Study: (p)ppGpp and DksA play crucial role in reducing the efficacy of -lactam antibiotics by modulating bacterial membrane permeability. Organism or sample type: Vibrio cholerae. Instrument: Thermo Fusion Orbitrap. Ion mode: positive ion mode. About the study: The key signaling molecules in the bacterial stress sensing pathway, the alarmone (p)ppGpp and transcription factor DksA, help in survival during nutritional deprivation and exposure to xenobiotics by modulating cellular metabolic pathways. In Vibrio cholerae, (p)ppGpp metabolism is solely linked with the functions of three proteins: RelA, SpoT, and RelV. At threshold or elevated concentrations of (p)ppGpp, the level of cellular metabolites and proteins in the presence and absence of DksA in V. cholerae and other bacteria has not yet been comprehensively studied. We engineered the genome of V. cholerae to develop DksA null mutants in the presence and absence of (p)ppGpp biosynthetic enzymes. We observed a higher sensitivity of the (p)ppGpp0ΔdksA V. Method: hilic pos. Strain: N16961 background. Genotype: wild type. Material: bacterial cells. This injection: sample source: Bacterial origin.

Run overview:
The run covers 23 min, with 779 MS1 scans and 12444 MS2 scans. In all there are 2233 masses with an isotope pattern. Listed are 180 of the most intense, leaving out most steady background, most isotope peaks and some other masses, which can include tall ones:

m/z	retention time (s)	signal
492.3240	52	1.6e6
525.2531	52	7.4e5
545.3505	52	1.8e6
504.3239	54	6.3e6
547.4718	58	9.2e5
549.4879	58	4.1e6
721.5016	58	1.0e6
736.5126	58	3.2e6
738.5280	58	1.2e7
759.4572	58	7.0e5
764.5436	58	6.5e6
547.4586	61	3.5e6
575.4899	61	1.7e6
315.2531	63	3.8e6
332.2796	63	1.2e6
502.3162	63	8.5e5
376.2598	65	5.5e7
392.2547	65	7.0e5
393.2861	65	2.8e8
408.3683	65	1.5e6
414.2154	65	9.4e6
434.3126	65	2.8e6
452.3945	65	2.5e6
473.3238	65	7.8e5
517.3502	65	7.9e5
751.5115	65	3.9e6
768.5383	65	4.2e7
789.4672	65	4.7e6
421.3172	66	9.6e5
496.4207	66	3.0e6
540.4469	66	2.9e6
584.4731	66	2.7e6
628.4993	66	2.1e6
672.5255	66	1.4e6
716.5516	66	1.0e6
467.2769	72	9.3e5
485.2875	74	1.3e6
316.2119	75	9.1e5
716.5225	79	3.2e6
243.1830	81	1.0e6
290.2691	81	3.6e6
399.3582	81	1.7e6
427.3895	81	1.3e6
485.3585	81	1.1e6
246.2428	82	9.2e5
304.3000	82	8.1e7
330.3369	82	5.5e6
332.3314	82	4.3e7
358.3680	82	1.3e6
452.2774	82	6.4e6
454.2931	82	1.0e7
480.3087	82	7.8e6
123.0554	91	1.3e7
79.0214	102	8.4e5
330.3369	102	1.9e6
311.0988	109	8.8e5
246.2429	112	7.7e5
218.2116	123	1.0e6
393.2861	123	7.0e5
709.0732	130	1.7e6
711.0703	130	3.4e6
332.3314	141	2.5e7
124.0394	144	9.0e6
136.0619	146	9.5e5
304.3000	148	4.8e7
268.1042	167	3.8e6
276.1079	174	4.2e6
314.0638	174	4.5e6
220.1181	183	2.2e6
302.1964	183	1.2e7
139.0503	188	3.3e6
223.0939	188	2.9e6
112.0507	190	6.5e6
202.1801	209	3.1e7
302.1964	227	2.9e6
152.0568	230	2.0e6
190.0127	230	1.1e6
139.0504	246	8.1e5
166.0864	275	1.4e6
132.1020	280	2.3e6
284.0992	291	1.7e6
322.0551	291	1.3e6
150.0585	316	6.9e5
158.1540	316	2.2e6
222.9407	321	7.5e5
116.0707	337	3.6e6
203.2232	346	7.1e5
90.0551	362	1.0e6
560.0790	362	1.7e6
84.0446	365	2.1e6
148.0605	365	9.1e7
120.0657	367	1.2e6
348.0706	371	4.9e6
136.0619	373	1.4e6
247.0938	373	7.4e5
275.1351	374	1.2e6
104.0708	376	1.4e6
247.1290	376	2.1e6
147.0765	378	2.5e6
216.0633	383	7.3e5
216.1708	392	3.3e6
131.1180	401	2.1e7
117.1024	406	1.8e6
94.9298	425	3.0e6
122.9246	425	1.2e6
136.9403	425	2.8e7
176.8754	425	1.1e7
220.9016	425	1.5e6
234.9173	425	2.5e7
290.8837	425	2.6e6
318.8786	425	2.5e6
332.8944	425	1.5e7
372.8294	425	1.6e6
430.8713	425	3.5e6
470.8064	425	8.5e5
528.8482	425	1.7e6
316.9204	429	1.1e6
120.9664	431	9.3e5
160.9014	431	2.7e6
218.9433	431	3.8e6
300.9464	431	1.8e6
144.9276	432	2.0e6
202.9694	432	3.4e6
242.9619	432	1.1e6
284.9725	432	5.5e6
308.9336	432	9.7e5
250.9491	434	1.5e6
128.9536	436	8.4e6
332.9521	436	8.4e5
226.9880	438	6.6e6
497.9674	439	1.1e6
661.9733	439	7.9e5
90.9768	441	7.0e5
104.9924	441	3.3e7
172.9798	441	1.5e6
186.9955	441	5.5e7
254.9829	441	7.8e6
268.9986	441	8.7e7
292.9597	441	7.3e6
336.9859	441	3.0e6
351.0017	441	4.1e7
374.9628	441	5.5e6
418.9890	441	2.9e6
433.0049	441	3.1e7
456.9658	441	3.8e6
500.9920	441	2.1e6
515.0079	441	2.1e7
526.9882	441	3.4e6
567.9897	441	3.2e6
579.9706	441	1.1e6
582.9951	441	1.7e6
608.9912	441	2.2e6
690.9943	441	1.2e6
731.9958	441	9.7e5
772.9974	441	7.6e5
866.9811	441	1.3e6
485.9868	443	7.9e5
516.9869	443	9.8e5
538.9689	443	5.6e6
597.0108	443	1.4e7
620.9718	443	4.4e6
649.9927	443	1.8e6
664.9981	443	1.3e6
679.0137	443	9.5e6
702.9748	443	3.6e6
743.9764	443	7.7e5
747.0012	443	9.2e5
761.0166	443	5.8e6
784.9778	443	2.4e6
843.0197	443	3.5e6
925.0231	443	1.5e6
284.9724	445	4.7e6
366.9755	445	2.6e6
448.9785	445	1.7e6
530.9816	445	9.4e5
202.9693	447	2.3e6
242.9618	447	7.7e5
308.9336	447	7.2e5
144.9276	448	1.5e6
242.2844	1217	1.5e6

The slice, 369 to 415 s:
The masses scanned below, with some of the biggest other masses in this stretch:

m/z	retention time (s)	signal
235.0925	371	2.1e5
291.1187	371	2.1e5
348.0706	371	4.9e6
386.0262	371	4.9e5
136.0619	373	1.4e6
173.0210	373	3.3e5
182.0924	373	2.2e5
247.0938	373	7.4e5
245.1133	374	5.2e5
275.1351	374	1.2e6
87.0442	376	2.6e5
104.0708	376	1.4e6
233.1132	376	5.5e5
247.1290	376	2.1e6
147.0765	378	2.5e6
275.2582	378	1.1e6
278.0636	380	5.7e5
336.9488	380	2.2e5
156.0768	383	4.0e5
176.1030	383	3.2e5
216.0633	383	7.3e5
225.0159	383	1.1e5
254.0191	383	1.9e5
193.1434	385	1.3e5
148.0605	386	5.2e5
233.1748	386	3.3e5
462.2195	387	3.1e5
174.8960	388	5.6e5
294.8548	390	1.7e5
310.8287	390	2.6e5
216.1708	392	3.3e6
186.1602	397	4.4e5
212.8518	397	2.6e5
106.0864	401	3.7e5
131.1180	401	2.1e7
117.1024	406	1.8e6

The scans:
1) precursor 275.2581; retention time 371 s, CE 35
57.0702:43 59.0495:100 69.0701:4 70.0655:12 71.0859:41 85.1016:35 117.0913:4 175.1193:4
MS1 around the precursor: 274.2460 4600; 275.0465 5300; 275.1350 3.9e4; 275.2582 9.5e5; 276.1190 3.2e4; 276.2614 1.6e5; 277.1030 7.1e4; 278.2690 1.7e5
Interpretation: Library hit: CC(C)(CO)CCCCOCCCCC(C)(C)CO; C16H34O3; [M+H]+.
Assigned peaks: 57.0702: C4H9+; 59.0495: C3H7O+; 69.0701: C5H9+; 71.0859: C5H11+; 85.1016: C6H13+ (C10H22O3 lost); 117.0913: C6H13O2+ (C10H22O lost)

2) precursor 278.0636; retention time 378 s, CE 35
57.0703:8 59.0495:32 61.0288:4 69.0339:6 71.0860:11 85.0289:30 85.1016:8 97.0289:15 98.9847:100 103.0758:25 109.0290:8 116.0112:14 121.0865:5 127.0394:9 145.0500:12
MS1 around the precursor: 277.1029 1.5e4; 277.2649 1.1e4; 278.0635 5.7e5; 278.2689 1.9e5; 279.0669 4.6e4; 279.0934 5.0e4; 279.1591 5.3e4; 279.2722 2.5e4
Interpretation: Ion C6H17NO9P+, likely [M+NH4]+ of C6H13O9P; structure open.
Assigned peaks: 57.0703: C4H9+; 59.0495: C3H7O+; 69.0339: C4H5O+; 71.0860: C5H11+; 85.0289: C4H5O2+; 85.1016: C6H13+ (H4NO9P lost); 97.0289: C5H5O2+; 98.9847: H4O4P+ (C6H13NO5 lost); 103.0758: C5H11O2+ (CH6NO7P lost); 109.0290: C6H5O2+; 121.0865: C5H13O3+ (CH4NO6P lost); 127.0394: C6H7O3+; 145.0500: C6H9O4+
Possible structures for C6H13O9P [M+NH4]+ (probability): Glucose 6-phosphate, O=P(O)(O)OCC1OC(O)C(O)C(O)C1O: 0.45; not listed: 0.55

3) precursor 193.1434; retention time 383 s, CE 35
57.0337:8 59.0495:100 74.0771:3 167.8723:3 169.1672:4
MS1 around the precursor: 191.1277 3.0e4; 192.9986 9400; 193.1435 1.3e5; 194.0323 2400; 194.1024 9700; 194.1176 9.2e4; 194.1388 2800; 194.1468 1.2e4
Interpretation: Ion formula C9H21O4+; adduct and structure open.
Assigned peaks: 57.0337: C3H5O+; 59.0495: C3H7O+ (C6H14O3 lost)

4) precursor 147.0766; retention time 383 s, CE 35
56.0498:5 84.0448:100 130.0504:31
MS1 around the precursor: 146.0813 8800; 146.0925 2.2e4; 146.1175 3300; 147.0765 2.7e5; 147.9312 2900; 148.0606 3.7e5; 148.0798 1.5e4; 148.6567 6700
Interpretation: Glutamine, C5H10N2O3, [M+H]+, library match (level 2). SMILES N=C(O)CCC(N)C(=O)O Stereochemistry is not determined.
Assigned peaks: 56.0498: C3H6N+ (C2H5NO3 lost); 84.0448: C4H6NO+ (CH5NO2 lost); 130.0504: C5H8NO3+ (NH3 lost)

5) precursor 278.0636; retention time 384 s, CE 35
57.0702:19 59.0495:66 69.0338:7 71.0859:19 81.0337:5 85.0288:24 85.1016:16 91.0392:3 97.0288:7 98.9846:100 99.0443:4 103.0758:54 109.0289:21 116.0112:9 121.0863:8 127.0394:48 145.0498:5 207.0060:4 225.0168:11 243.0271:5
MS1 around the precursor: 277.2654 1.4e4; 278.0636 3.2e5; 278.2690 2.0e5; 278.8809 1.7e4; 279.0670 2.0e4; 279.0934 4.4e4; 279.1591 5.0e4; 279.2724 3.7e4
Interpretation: Ion C6H17NO9P+, likely [M+NH4]+ of C6H13O9P; structure open.
Assigned peaks: 57.0702: C4H9+; 59.0495: C3H7O+; 69.0338: C4H5O+; 71.0859: C5H11+; 81.0337: C5H5O+; 85.0288: C4H5O2+; 85.1016: C6H13+ (H4NO9P lost); 97.0288: C5H5O2+; 98.9846: H4O4P+ (C6H13NO5 lost); 99.0443: C5H7O2+; 103.0758: C5H11O2+ (CH6NO7P lost); 109.0289: C6H5O2+; 121.0863: C5H13O3+ (CH4NO6P lost); 127.0394: C6H7O3+; 145.0498: C6H9O4+; 207.0060: C6H8O6P+; 225.0168: C6H10O7P+ (2 H2O + NH3 lost); 243.0271: C6H12O8P+ (H2O + NH3 lost)
Possible structures for C6H13O9P [M+NH4]+ (probability): Glucose 6-phosphate, O=P(O)(O)OCC1OC(O)C(O)C(O)C1O: 0.46; not listed: 0.54

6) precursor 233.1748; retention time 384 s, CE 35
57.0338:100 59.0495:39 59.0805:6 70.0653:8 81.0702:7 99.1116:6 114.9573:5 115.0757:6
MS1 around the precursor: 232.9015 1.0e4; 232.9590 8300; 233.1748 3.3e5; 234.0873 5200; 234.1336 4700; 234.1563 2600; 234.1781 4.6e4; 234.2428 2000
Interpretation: Ion formula C12H25O4+; adduct and structure open.
Assigned peaks: 57.0338: C3H5O+ (C9H20O3 lost); 59.0495: C3H7O+ (C9H18O3 lost); 81.0702: C6H9+; 115.0757: C6H11O2+ (C6H14O2 lost)
Possible structures (probability): C=CCOCC(C)OCC(C)OCC(C)O as [M+H]+: 0.15; Tetrapropylene glycol, CC(O)COC(C)COC(C)COC(C)CO as [M+H-H2O]+: 0.05; not listed: 0.80

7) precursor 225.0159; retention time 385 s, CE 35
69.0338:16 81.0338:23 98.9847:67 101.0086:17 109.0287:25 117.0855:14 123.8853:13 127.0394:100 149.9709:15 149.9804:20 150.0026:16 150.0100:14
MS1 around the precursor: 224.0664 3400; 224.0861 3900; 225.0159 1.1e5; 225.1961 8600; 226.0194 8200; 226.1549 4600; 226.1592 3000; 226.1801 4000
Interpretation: Ion formula C6H10O7P+; adduct and structure open.
Assigned peaks: 69.0338: C4H5O+ (C2H5O6P lost); 81.0338: C5H5O+ (CH5O6P lost); 98.9847: H4O4P+ (C6H6O3 lost); 109.0287: C6H5O2+; 127.0394: C6H7O3+ (H3PO4 lost)

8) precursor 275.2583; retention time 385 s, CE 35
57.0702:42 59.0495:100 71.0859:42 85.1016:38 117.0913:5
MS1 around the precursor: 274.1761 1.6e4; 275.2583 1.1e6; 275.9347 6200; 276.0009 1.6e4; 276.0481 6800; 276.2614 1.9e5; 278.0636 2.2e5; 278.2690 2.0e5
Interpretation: Ion C16H35O3+, likely [M+H]+ of C16H34O3; structure open.
Assigned peaks: 57.0702: C4H9+; 59.0495: C3H7O+; 71.0859: C5H11+; 85.1016: C6H13+ (C10H22O3 lost); 117.0913: C6H13O2+ (C10H22O lost)
Possible structures for C16H34O3 [M+H]+ (probability): 1-(1-decoxypropan-2-yloxy)propan-2-ol, CCCCCCCCCCOCC(C)OCC(C)O: 0.11; CC(C)CCCC(C)CCOCC(C)OCC(C)O (in silico): 0.08; not listed: 0.81

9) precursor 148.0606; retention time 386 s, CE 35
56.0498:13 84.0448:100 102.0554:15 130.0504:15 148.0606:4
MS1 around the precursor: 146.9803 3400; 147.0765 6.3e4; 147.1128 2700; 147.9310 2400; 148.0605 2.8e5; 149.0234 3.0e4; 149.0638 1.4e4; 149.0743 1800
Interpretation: [M+H]+ of C5H9NO4: glutamic acid, NC(CCC(=O)O)C(=O)O. Class: Carboxylic acids and derivatives.
Assigned peaks: 56.0498: C3H6N+ (C2H4O4 lost); 84.0448: C4H6NO+ (CH2O2 + H2O lost); 102.0554: C4H8NO2+ (CH2O2 lost); 130.0504: C5H8NO3+ (H2O lost); 148.0606: precursor
Possible structures for C5H9NO4 [M+H]+ (probability): glutamic acid, NC(CCC(=O)O)C(=O)O: 0.93; not listed: 0.07

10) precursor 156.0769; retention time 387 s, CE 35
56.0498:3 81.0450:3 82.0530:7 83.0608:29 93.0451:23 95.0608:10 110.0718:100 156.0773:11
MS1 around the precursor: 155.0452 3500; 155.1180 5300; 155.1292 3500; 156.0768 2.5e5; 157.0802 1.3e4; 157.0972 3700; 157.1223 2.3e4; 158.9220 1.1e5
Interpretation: Neutral formula C6H9N3O2 ([M+H]+); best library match histidine, SMILES NC(Cc1cnc[nH]1)C(=O)O. Stereochemistry is not determined.
Assigned peaks: 56.0498: C3H6N+ (C3H4N2O2 lost); 81.0450: C4H5N2+ from *Cc1cnc[nH]1; 83.0608: C4H7N2+ from *Cc1cnc[nH]1; 93.0451: C5H5N2+ (CH5NO2 lost); 95.0608: C5H7N2+ (CH3NO2 lost); 110.0718: C5H8N3+ histidine immonium; 156.0773: precursor

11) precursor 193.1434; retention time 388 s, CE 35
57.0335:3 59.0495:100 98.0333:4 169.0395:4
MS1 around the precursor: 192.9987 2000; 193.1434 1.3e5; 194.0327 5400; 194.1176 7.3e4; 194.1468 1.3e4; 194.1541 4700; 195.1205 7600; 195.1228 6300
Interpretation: Ion formula C9H21O4+; adduct and structure open.
Assigned peaks: 59.0495: C3H7O+ (C6H14O3 lost)
Possible structures for C9H20O4 [M+H]+ (probability): 3-[3-(3-hydroxypropoxy)propoxy]propan-1-ol, OCCCOCCCOCCCO: 0.13; CC(CO)OCCCOCCCO (in silico): 0.07; CCOCCC(OCC)OCCO (in silico): 0.04; not listed: 0.76

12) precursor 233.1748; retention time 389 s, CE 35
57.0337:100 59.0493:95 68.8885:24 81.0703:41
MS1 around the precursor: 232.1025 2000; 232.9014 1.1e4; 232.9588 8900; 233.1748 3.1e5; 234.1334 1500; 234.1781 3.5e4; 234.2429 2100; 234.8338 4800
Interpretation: Ion formula C12H25O4+; adduct and structure open.
Assigned peaks: 57.0337: C3H5O+ (C9H20O3 lost); 59.0493: C3H7O+ (C9H18O3 lost); 81.0703: C6H9+
Possible structures (probability): C=CCOCC(C)OCC(C)OCC(C)O as [M+H]+: 0.05; Tetrapropylene glycol, CC(O)COC(C)COC(C)COC(C)CO as [M+H-H2O]+: 0.05; not listed: 0.90

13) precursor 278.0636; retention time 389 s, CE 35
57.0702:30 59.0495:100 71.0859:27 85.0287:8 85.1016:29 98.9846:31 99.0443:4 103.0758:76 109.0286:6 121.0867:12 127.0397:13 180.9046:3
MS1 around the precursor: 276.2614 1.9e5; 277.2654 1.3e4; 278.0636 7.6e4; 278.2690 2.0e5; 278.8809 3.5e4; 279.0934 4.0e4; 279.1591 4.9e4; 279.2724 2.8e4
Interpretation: Ion C6H17NO9P+, likely [M+NH4]+ of C6H13O9P; structure open.
Assigned peaks: 57.0702: C4H9+; 59.0495: C3H7O+; 71.0859: C5H11+; 85.0287: C4H5O2+; 85.1016: C6H13+ (H4NO9P lost); 98.9846: H4O4P+ (C6H13NO5 lost); 103.0758: C5H11O2+ (CH6NO7P lost); 109.0286: C6H5O2+; 121.0867: C5H13O3+ (CH4NO6P lost); 127.0397: C6H7O3+
Possible structures for C6H13O9P [M+NH4]+ (probability): Glucose 6-phosphate, O=P(O)(O)OCC1OC(O)C(O)C(O)C1O: 0.45; not listed: 0.55

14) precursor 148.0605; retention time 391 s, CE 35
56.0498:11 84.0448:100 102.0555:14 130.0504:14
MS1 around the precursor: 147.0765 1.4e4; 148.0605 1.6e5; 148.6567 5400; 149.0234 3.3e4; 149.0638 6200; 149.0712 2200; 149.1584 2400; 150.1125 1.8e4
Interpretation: [M+H]+ of C5H9NO4: glutamic acid, NC(CCC(=O)O)C(=O)O.
Assigned peaks: 56.0498: C3H6N+ (C2H4O4 lost); 84.0448: C4H6NO+ (CH2O2 + H2O lost); 102.0555: C4H8NO2+ (CH2O2 lost); 130.0504: C5H8NO3+ (H2O lost)
Possible structures for C5H9NO4 [M+H]+ (probability): glutamic acid, NC(CCC(=O)O)C(=O)O: 0.93; not listed: 0.07

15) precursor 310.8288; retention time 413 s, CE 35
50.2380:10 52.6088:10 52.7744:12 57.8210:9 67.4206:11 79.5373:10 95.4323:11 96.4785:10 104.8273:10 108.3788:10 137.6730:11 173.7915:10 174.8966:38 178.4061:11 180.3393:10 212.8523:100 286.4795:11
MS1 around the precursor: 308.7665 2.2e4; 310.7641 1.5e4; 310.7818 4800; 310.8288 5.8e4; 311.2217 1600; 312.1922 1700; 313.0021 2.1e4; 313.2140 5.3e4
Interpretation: Reads as inorganic or metal-containing ion. A better scan would help confirm this.

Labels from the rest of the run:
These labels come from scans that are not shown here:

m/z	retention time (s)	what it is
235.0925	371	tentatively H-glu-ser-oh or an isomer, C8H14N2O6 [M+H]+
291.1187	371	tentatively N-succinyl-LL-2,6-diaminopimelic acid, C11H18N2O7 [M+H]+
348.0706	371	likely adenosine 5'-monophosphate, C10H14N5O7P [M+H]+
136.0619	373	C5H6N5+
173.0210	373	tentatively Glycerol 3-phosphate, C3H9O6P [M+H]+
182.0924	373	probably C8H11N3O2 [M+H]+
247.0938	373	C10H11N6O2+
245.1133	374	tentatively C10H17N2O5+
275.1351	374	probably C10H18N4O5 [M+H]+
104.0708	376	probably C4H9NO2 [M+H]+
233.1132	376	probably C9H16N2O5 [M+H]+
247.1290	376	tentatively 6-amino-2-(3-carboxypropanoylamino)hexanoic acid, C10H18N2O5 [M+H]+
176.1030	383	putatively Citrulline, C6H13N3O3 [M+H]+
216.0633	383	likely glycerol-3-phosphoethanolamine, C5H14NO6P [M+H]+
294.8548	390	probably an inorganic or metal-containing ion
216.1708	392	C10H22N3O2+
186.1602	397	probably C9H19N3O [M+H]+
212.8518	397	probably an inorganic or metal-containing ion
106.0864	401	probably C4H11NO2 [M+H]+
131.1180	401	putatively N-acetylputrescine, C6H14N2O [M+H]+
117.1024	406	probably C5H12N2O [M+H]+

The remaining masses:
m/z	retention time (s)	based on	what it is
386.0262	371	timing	probably [M+K]+ of the molecule that gives 348.0706 (likely adenosine 5'-monophosphate)
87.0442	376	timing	probably [M+H-NH3]+ of the molecule that gives 104.0708 (C4H9NO2)
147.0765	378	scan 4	putatively Glutamine, C5H10N2O3 [M+H]+
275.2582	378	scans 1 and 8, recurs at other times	putatively CC(C)(CO)CCCCOCCCCC(C)(C)CO, C16H34O3 [M+H]+, usually a lab contaminant (perhaps background, or a peak's tail)
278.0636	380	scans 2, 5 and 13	probably C6H13O9P [M+NH4]+
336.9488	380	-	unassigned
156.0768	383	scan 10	putatively histidine, C6H9N3O2 [M+H]+
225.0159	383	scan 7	C6H10O7P+
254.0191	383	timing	probably [M+K]+ of the molecule that gives 216.0633 (likely glycerol-3-phosphoethanolamine)
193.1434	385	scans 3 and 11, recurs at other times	C9H21O4+ (perhaps background, or a peak's tail)
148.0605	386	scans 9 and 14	glutamic acid, C5H9NO4 [M+H]+
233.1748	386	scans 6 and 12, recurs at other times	C12H25O4+ (perhaps background, or a peak's tail)
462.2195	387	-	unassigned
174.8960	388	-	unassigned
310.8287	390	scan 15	probably an inorganic or metal-containing ion

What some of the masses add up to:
- At 371 s, 2 masses probably come from one molecule, likely adenosine 5'-monophosphate (C10H14N5O7P): 348.0706 [M+H]+ and 386.0262 [M+K]+.
- At 376 s, 2 masses probably come from one molecule, C4H9NO2: 104.0708 [M+H]+ and 87.0442 [M+H-NH3]+.
- At 383 s, 2 masses probably come from one molecule, likely glycerol-3-phosphoethanolamine (C5H14NO6P): 216.0633 [M+H]+ and 254.0191 [M+K]+.